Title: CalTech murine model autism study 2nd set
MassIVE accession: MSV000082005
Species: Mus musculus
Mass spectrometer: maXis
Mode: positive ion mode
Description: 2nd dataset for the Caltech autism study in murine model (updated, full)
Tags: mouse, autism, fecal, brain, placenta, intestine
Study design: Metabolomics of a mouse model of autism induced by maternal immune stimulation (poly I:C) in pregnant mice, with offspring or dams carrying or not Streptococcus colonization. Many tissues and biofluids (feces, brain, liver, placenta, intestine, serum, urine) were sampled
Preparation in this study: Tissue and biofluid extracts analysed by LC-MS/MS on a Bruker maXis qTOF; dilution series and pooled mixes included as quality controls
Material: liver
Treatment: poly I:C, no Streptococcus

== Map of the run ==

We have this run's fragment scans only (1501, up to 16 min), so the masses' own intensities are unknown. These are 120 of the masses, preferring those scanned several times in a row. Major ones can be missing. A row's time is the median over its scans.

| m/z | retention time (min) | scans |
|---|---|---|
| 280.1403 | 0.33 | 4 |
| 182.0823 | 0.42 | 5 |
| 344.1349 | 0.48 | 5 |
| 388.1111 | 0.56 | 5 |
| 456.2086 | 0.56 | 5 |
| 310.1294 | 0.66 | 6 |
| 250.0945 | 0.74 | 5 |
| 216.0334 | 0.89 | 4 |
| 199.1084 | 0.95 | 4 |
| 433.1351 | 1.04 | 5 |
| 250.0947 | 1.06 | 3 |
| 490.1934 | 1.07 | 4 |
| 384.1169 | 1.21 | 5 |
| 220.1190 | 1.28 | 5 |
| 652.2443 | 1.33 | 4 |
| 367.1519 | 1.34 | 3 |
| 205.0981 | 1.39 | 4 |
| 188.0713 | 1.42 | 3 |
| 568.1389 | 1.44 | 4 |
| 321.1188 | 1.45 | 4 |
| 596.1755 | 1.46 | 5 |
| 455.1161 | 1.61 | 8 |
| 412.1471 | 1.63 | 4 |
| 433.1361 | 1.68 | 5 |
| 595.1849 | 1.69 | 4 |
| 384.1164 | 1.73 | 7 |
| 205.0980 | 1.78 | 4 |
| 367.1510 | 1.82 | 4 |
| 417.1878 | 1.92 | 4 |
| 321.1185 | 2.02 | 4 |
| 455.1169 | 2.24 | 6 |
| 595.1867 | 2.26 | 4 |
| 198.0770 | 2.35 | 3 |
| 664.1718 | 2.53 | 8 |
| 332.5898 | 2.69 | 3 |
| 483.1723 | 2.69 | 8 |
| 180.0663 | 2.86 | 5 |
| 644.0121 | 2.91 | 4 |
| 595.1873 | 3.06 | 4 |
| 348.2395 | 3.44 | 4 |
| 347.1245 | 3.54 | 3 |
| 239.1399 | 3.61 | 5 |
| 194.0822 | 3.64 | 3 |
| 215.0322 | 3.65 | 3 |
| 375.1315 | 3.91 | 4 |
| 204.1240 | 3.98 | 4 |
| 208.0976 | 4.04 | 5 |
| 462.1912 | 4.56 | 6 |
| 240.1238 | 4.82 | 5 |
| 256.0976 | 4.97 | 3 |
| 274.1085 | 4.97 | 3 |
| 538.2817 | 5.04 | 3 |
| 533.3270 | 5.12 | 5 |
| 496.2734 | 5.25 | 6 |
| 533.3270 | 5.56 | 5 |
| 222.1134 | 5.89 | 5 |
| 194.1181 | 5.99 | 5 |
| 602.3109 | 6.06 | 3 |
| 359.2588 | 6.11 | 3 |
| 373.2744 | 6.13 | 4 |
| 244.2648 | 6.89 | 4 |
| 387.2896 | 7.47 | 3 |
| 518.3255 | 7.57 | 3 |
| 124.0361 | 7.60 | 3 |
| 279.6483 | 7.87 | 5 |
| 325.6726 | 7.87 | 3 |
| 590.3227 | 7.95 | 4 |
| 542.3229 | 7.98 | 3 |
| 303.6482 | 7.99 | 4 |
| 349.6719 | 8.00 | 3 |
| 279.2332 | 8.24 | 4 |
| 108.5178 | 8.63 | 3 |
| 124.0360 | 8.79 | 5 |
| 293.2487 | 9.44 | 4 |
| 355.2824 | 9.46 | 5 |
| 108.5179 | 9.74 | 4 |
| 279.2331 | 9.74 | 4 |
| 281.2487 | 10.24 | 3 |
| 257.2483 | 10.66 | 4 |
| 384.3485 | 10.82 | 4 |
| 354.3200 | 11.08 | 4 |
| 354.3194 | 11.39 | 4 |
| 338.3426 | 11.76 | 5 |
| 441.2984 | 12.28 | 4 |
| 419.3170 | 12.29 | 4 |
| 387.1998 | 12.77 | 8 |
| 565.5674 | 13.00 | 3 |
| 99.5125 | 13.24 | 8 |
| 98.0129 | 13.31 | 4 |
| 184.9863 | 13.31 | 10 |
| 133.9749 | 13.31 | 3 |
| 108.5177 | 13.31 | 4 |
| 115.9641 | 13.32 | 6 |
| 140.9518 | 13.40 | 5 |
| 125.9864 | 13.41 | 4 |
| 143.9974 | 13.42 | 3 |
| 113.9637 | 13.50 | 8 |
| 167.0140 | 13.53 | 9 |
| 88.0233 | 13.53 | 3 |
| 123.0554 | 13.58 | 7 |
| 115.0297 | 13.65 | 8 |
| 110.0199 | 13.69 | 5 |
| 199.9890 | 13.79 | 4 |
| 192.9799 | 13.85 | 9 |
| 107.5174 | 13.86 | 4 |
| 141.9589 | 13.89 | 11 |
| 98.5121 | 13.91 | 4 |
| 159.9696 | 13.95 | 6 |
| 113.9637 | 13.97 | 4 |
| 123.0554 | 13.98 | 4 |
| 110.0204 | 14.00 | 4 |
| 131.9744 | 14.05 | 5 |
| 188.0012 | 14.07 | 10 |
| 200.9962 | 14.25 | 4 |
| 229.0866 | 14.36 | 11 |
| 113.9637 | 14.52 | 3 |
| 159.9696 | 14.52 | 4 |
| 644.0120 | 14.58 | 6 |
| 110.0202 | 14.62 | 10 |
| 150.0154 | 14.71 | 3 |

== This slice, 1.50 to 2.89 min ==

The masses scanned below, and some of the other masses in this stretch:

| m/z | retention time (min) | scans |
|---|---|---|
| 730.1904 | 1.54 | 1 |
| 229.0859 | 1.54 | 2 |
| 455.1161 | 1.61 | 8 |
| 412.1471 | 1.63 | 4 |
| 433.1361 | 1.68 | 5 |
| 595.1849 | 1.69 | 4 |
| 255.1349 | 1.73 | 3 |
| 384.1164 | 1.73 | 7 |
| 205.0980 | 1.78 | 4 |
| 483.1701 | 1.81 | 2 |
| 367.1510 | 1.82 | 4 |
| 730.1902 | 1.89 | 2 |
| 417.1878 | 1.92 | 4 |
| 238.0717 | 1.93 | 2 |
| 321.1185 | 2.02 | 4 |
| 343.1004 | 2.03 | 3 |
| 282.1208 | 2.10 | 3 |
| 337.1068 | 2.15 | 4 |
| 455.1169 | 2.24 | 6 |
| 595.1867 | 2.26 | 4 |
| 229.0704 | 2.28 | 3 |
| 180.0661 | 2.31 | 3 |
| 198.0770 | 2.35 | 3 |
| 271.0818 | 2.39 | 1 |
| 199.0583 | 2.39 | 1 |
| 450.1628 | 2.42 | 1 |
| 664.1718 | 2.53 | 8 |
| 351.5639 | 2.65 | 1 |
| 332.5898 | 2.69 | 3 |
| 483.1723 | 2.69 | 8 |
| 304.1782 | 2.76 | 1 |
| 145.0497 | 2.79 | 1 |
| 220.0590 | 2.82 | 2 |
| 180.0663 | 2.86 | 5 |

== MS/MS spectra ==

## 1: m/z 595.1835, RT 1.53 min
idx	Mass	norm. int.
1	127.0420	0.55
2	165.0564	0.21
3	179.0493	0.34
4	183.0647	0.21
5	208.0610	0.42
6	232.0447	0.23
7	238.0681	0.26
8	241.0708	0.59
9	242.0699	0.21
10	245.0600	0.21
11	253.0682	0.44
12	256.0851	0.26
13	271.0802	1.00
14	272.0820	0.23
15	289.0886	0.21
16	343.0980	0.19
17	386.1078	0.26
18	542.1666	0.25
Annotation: Tentative formulas, best first: C32H27N4O8+, score 0.13. Neutral losses: C12H20O10 to 271.0802.

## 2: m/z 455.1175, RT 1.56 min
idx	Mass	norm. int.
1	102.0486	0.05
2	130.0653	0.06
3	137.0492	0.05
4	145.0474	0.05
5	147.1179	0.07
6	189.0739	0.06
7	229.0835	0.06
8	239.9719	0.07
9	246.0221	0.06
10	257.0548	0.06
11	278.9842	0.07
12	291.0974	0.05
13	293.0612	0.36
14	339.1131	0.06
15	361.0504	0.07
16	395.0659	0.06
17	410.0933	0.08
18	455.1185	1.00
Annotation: Tentative composition C18H24NaO12+. This scan alone may not settle the call.

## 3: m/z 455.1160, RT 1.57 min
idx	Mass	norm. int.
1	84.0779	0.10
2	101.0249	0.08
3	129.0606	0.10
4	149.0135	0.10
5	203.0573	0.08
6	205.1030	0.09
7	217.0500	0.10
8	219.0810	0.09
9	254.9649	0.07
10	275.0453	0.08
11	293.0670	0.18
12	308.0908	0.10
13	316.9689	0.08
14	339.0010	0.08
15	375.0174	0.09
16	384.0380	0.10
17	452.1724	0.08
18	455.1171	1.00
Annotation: Tentative composition C18H24NaO12+. This scan alone may not settle the call.

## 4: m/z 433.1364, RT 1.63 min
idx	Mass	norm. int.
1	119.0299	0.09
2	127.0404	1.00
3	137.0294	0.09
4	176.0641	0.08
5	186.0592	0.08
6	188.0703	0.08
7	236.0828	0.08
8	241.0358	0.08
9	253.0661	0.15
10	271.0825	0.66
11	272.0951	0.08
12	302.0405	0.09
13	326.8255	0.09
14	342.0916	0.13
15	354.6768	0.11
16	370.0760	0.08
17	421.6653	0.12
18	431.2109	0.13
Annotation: Ion C18H25O12+, likely [M+H]+ of C18H24O12; structure open. This scan alone may not settle the call.
Assigned peaks:
271.0825: C12H15O7+ loss of C6H10O5
241.0358: C10H9O7+ loss of C8H16O5
127.0404: C6H7O3+

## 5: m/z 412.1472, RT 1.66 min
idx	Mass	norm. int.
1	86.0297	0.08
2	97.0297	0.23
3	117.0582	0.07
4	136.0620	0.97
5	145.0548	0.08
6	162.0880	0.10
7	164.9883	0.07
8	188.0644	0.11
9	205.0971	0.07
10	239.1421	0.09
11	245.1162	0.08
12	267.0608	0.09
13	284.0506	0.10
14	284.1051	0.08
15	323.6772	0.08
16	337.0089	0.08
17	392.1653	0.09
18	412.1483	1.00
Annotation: Small ions: 97.0297 C5H5O2+.

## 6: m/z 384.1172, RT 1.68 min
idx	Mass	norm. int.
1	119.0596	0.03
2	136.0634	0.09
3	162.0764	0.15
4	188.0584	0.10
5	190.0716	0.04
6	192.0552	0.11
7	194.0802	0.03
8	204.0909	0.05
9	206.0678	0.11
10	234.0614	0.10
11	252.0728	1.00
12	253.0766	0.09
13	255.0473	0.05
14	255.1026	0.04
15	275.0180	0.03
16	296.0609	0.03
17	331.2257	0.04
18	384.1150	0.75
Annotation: C14H17N5O8, [M+H]+: S-N6-succinyladenosine or an isomer (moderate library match). OCC1OC(n2cnc3c(NC(CC(=O)O)C(=O)O)ncnc32)C(O)C1O. Belongs to Purine nucleosides.
Assigned peaks:
384.1150: C14H18N5O8+ precursor
252.0728: C9H10N5O4+ loss of C5H8O4
162.0764: C6H12NO4+

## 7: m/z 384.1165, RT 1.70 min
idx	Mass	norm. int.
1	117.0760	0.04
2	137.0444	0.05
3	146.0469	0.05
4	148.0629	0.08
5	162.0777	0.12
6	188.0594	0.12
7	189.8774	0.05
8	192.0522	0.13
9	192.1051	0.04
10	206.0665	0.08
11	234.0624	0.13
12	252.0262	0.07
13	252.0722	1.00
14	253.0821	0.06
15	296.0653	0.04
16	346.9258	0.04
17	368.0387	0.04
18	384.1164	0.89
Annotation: Tentative: S-N6-succinyladenosine (C14H17N5O8, [M+H]+), O=C(O)CC(Nc1ncnc2c1ncn2C1OC(CO)C(O)C1O)C(=O)O, or a close isomer. (Nucleosides, nucleotides, and analogues / Purine nucleosides).
Assigned peaks:
384.1164: C14H18N5O8+ precursor
192.0522: C7H6N5O2+ loss of C7H12O6
188.0594: C10H8N2O2+•
148.0629: C6H6N5+

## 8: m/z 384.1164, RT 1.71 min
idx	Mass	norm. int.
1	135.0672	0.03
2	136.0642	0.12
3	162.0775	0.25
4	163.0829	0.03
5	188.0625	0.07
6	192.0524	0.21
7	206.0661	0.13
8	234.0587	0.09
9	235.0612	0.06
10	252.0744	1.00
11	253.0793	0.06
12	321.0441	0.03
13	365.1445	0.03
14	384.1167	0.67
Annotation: C14H17N5O8, [M+H]+: S-N6-succinyladenosine or an isomer (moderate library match). O=C(O)CC(Nc1ncnc2c1ncn2C1OC(CO)C(O)C1O)C(=O)O. Class: Purine nucleosides.
Assigned peaks:
384.1167: C14H18N5O8+ precursor
192.0524: C7H6N5O2+ loss of C7H12O6
136.0642: C7H8N2O+•

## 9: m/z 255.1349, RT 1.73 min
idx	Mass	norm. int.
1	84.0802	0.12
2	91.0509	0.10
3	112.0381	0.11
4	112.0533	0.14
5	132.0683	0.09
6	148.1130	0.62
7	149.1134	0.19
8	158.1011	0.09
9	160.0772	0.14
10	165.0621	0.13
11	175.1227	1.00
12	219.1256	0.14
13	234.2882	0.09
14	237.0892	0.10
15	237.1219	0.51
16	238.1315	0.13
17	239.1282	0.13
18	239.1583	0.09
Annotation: [M+H]+ of C12H18N2O4, probably pyrraline, NC(CCCCn1c(C=O)ccc1CO)C(=O)O. Class: Carboxylic acids and derivatives.
Candidates for C12H18N2O4 [M+H]+, with the chance of each:
pyrraline, NC(CCCCn1c(C=O)ccc1CO)C(=O)O (0.82)
none of these (0.18)
Assigned peaks:
238.1315: C12H18N2O3+•
237.1219: C12H17N2O3+ loss of H2O
175.1227: C11H15N2+ loss of CH4O4
160.0772: C10H10NO+
148.1130: C10H14N+ loss of C2H5NO4
91.0509: C2H7N2O2+ loss of C10H12O2
84.0802: C5H10N+ loss of C7H9NO4

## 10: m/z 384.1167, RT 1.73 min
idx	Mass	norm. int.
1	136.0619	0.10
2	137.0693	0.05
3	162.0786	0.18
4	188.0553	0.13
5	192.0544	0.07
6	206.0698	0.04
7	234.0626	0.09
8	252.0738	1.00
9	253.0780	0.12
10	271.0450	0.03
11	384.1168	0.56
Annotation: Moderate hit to S-N6-succinyladenosine, O=C(O)CC(Nc1ncnc2c1ncn2C1OC(CO)C(O)C1O)C(=O)O; C14H17N5O8 as [M+H]+. The formula is firmer than the structure. Belongs to Purine nucleosides.
Assigned peaks:
384.1168: C14H18N5O8+ precursor
252.0738: C9H10N5O4+ loss of C5H8O4
188.0553: C7H10NO5+ loss of C7H8N4O3
162.0786: C7H8N5+

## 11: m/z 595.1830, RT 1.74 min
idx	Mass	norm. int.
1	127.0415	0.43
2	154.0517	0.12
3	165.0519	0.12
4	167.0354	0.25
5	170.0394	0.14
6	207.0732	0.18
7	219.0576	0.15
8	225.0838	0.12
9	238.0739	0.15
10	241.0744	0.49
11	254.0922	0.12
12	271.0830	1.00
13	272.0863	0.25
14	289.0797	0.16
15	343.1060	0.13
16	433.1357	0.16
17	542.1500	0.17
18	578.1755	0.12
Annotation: Tentative composition C24H35O17+. This scan alone may not settle the call. Some main peaks are unassigned, so the spectrum may be mixed.

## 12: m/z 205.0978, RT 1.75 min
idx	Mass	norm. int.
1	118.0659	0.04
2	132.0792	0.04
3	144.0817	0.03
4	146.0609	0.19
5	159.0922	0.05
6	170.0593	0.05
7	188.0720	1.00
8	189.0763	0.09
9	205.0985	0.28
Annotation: [M+H]+, C11H12N2O2, NC(Cc1c[nH]c2ccccc12)C(=O)O, Tryptophan [level 2] The spectrum does not separate it from O=C(O)CNCc1c[nH]c2ccccc12. (Indoles and derivatives).
Assigned peaks:
205.0985: C11H13N2O2+ precursor
188.0720: C11H10NO2+ loss of NH3
170.0593: C11H8NO+ loss of H2O + NH3
159.0922: C10H11N2+ loss of CH2O2
146.0609: C9H8NO+ loss of C2H5NO
144.0817: C10H10N+ loss of CH3NO2
118.0659: C8H8N+ loss of C3H5NO2

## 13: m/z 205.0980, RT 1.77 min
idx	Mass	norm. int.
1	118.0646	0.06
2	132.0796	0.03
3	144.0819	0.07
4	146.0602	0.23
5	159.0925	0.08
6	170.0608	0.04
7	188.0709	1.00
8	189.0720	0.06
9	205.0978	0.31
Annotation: [M+H]+, C11H12N2O2, NC(Cc1c[nH]c2ccccc12)C(=O)O, Tryptophan [level 2] Alternative with the same formula: O=C(O)CNCc1c[nH]c2ccccc12. Compound class: Indoles and derivatives.
Assigned peaks:
205.0978: C11H13N2O2+ precursor
188.0709: C11H10NO2+ loss of NH3
170.0608: C11H8NO+ loss of H2O + NH3
159.0925: C10H11N2+ loss of CH2O2
146.0602: C9H8NO+ loss of C2H5NO
144.0819: C10H10N+ loss of CH3NO2
118.0646: C8H8N+ loss of C3H5NO2

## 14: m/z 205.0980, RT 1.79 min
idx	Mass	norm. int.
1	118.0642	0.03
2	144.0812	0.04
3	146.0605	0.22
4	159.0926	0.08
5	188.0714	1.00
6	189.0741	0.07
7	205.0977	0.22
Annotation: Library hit: Tryptophan; C11H12N2O2; [M+H]+; c1cccc2c(CC(N)C(=O)O)c[nH]c12. The spectrum does not separate it from O=C(O)CNCc1c[nH]c2ccccc12. Belongs to Indoles and derivatives.
Assigned peaks:
205.0977: C11H13N2O2+ precursor
188.0714: C11H10NO2+ loss of NH3
159.0926: C10H11N2+ loss of CH2O2
146.0605: C9H8NO+ loss of C2H5NO
144.0812: C10H10N+ loss of CH3NO2
118.0642: C8H8N+ loss of C3H5NO2

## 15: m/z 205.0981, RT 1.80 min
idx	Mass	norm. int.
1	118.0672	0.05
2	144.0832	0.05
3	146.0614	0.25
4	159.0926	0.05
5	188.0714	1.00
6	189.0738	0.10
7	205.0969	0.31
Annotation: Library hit: Tryptophan; C11H12N2O2; [M+H]+; OC(=O)C(N)Cc1c[nH]c2ccccc12. Ambiguous: O=C(O)CNCc1c[nH]c2ccccc12 fits too. Belongs to Organoheterocyclic compounds / Indoles and derivatives.
Assigned peaks:
205.0969: C11H13N2O2+ precursor
188.0714: C11H10NO2+ loss of NH3
159.0926: C10H11N2+ loss of CH2O2
146.0614: C9H8NO+ loss of C2H5NO

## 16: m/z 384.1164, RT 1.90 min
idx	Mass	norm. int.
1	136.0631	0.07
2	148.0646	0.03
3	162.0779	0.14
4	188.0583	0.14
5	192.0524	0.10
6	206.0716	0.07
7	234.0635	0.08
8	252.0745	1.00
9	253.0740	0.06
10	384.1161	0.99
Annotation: C14H17N5O8, seen as [M+H]+. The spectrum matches S-N6-succinyladenosine, O=C(O)CC(Nc1ncnc2c1ncn2C1OC(CO)C(O)C1O)C(=O)O (MSI level 2). Compound class: Nucleosides, nucleotides, and analogues > Purine nucleosides.
Assigned peaks:
384.1161: C14H18N5O8+ precursor
253.0740: C13H9N4O2+
234.0635: C9H8N5O3+ loss of C5H10O5
206.0716: C13H8N3+
192.0524: C7H6N5O2+ loss of C7H12O6
162.0779: C7H8N5+

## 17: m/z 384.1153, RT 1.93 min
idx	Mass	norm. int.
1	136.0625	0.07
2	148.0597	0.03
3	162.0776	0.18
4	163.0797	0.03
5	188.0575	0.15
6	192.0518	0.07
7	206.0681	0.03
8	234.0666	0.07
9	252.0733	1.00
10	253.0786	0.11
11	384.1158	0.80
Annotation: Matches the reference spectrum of S-N6-succinyladenosine. Formula C14H17N5O8, ion [M+H]+, structure O=C(O)CC(Nc1ncnc2c1ncn2C1OC(CO)C(O)C1O)C(=O)O. Belongs to Nucleosides, nucleotides, and analogues / Purine nucleosides.
Assigned peaks:
384.1158: C14H18N5O8+ precursor
252.0733: C9H10N5O4+ loss of C5H8O4
206.0681: C8H8N5O2+ loss of C6H10O6
188.0575: C8H6N5O+ loss of C6H12O7
148.0597: C5H10NO4+
136.0625: C5H6N5+ protonated adenine

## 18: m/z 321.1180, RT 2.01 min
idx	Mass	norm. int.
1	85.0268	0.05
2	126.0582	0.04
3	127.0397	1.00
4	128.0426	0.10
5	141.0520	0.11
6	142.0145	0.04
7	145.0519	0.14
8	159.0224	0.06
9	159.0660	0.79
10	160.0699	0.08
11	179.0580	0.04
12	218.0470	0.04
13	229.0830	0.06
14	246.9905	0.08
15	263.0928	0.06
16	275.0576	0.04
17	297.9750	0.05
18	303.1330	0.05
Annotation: Ion C13H21O9+, likely [M+H]+ of C13H20O9; structure open.
Assigned peaks:
159.0660: C7H11O4+ loss of C6H10O5
127.0397: C6H7O3+ loss of C7H14O6

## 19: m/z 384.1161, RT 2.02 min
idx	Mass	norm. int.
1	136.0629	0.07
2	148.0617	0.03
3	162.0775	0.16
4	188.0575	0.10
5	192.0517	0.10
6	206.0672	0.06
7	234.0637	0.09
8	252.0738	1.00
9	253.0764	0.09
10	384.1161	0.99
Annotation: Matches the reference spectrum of S-N6-succinyladenosine. Formula C14H17N5O8, ion [M+H]+, structure O=C(O)CC(Nc1ncnc2c1ncn2C1OC(CO)C(O)C1O)C(=O)O. (Nucleosides, nucleotides, and analogues > Purine nucleosides).
Assigned peaks:
384.1161: C14H18N5O8+ precursor
252.0738: C9H10N5O4+ loss of C5H8O4
234.0637: C9H8N5O3+ loss of C5H10O5
188.0575: C8H6N5O+ loss of C6H12O7
136.0629: C5H6N5+ protonated adenine

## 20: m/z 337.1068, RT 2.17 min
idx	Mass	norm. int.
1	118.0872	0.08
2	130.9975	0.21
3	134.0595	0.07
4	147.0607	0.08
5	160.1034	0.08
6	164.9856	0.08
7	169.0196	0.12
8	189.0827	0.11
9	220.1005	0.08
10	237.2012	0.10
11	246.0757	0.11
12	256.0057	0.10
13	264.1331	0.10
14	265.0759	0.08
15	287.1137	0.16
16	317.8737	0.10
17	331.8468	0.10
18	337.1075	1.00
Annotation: Small ions: 118.0872 C5H12NO2+.

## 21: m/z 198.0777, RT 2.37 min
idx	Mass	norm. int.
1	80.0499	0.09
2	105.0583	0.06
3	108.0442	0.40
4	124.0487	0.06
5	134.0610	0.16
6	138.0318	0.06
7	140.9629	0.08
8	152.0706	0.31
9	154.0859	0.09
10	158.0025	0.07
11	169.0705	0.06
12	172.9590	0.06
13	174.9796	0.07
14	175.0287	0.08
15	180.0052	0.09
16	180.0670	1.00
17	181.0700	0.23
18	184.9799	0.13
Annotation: Ion C9H12NO4+, likely [M+H]+ of C9H11NO4; structure open.
Candidates for C9H11NO4 [M+H]+, with the chance of each:
2-[2-formyl-5-(hydroxymethyl)pyrrol-1-yl]propanoic acid, CC(C(=O)O)n1c(C=O)ccc1CO (in silico) (0.07)
alapyridaine, CC(C(=O)[O-])[n+]1cc(O)ccc1CO (0.04)
none of these (0.89)
Assigned peaks:
180.0670: C9H10NO3+ loss of H2O
154.0859: C8H12NO2+ loss of CO2
152.0706: C8H10NO2+ loss of CH2O2
134.0610: C8H8NO+ loss of CH2O2 + H2O
108.0442: C6H6NO+ loss of C3H6O3
80.0499: C5H6N+ loss of C4H6O4

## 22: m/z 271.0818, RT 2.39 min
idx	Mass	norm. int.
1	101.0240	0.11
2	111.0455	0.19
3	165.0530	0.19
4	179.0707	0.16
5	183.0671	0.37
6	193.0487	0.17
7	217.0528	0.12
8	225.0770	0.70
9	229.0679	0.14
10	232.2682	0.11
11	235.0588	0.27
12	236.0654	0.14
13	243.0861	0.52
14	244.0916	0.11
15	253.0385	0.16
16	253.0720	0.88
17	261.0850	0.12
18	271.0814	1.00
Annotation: Ion formula C12H15O7+; adduct and structure open.
Assigned peaks:
271.0814: C12H15O7+ precursor
253.0720: C12H13O6+ loss of H2O
243.0861: C11H15O6+ loss of CO
235.0588: C12H11O5+ loss of 2 H2O
225.0770: C11H13O5+ loss of CH2O2
193.0487: C10H9O4+ loss of C2H6O3
179.0707: C10H11O3+ loss of C2H4O4
111.0455: C6H7O2+ loss of C6H8O5
101.0240: C4H5O3+ loss of C8H10O4

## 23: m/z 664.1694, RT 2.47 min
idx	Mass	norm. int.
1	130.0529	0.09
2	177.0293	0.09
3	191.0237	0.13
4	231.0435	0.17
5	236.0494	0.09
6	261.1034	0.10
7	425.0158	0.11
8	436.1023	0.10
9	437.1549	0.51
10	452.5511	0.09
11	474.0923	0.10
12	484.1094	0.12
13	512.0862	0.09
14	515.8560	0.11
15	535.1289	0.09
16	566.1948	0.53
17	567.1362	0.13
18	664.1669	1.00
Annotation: Neutral losses: H3PO4 to 566.1948, C5H7NO3 to 535.1289, C6H12O6 to 484.1094.

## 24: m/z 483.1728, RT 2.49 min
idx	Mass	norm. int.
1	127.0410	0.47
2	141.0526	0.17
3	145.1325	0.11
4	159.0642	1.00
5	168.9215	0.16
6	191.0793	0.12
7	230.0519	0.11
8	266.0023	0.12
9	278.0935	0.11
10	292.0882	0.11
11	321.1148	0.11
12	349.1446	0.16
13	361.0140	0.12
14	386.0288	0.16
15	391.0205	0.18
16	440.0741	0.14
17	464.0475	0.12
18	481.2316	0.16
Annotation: Tentative composition C19H31O14+. This scan alone may not settle the call. Some main peaks are unassigned, so the spectrum may be mixed.

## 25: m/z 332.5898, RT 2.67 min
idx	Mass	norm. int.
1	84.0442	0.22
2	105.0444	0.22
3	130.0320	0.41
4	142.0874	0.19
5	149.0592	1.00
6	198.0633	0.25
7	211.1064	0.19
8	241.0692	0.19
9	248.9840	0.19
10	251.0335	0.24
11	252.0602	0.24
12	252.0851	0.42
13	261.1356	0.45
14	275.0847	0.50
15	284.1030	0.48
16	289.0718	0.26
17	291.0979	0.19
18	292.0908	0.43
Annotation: Small ions: 84.0442 C4H6NO+. Commonly read as 84.0442 (glutamate or glutamine fragment), though other structures fit.

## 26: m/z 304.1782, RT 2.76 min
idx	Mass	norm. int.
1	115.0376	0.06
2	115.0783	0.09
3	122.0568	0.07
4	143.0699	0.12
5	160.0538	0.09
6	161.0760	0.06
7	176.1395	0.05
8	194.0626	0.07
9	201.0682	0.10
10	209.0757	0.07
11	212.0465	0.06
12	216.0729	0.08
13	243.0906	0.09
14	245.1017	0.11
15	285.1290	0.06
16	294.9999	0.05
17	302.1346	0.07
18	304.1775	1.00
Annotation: Tentative composition C14H26NO6+. This scan alone may not settle the call.

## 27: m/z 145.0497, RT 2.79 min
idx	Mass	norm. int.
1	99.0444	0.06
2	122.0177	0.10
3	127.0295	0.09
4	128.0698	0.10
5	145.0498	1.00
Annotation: Ion formula C6H9O4+; adduct and structure open.

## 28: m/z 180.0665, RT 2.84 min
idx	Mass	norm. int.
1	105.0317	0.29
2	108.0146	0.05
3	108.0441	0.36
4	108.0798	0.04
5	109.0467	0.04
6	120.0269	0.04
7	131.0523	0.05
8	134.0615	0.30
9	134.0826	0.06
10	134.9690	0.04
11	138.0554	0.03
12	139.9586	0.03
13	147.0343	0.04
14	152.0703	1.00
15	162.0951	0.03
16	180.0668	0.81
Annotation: Ion formula C9H10NO3+; adduct and structure open.
Assigned peaks:
180.0668: C9H10NO3+ precursor
152.0703: C8H10NO2+ loss of CO
134.0615: C8H8NO+ loss of CH2O2
108.0798: C7H10N+ loss of C2O3
108.0441: C6H6NO+ loss of C3H4O2

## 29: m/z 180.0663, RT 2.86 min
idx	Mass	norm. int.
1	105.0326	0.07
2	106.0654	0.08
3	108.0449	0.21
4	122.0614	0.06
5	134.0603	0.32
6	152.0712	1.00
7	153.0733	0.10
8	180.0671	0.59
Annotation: Ion formula C9H10NO3+; adduct and structure open.
Assigned peaks:
180.0671: C9H10NO3+ precursor
152.0712: C8H10NO2+ loss of CO
134.0603: C8H8NO+ loss of CH2O2
122.0614: C7H8NO+ loss of C2H2O2
108.0449: C6H6NO+ loss of C3H4O2
106.0654: C7H8N+ loss of C2H2O3
105.0326: C7H5O+ loss of C2H5NO2

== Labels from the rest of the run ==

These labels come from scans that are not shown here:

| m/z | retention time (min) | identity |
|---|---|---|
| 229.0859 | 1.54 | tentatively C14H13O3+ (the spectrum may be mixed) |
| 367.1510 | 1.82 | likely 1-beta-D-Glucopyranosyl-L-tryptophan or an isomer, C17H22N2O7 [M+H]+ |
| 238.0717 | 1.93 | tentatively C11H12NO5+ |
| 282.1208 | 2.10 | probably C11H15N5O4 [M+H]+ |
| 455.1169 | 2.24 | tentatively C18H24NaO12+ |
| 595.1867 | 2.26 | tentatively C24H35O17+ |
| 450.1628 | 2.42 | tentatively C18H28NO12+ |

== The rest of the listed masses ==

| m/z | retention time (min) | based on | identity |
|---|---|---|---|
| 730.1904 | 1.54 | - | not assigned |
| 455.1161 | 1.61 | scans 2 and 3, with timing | probably [M+Na]+ of the molecule that gives 433.1361 (C18H24O12) |
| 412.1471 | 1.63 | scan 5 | not assigned |
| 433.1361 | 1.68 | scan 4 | probably C18H24O12 [M+H]+ |
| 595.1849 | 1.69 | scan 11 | tentatively C24H35O17+ (the spectrum may be mixed) |
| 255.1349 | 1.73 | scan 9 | likely pyrraline, C12H18N2O4 [M+H]+ |
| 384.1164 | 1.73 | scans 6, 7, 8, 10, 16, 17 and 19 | putatively S-N6-succinyladenosine, C14H17N5O8 [M+H]+ |
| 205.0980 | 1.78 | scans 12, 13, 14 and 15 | putatively Tryptophan or an isomer, C11H12N2O2 [M+H]+ |
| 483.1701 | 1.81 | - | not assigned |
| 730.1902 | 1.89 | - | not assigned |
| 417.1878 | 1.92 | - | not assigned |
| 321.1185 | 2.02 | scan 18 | probably C13H20O9 [M+H]+ |
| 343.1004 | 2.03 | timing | probably [M+Na]+ of the molecule that gives 321.1185 (C13H20O9) |
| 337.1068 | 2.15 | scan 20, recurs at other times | not assigned (perhaps background, or a peak's tail) |
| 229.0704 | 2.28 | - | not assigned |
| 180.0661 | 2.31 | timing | probably [M+H-H2O]+ of the molecule that gives 198.0770 (C9H11NO4) |
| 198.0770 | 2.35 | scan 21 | probably C9H11NO4 [M+H]+ |
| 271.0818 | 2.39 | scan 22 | C12H15O7+ |
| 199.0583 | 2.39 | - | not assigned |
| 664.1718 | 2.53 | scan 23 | not assigned |
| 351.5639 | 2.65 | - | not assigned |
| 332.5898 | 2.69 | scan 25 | not assigned |
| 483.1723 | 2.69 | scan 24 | tentatively C19H31O14+ (the spectrum may be mixed) |
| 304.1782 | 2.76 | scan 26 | tentatively C14H26NO6+ |
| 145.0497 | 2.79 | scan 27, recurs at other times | probably C6H9O4+ (perhaps background, or a peak's tail) |
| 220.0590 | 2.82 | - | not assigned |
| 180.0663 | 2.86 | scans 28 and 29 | C9H10NO3+ |

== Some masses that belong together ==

- At 1.68 min, 2 masses probably come from one molecule, C18H24O12: 433.1361 [M+H]+ and 455.1161 [M+Na]+.
- At 2.02 min, 2 masses probably come from one molecule, C13H20O9: 321.1185 [M+H]+ and 343.1004 [M+Na]+.
- At 2.35 min, 2 masses probably come from one molecule, C9H11NO4: 198.0770 [M+H]+ and 180.0661 [M+H-H2O]+.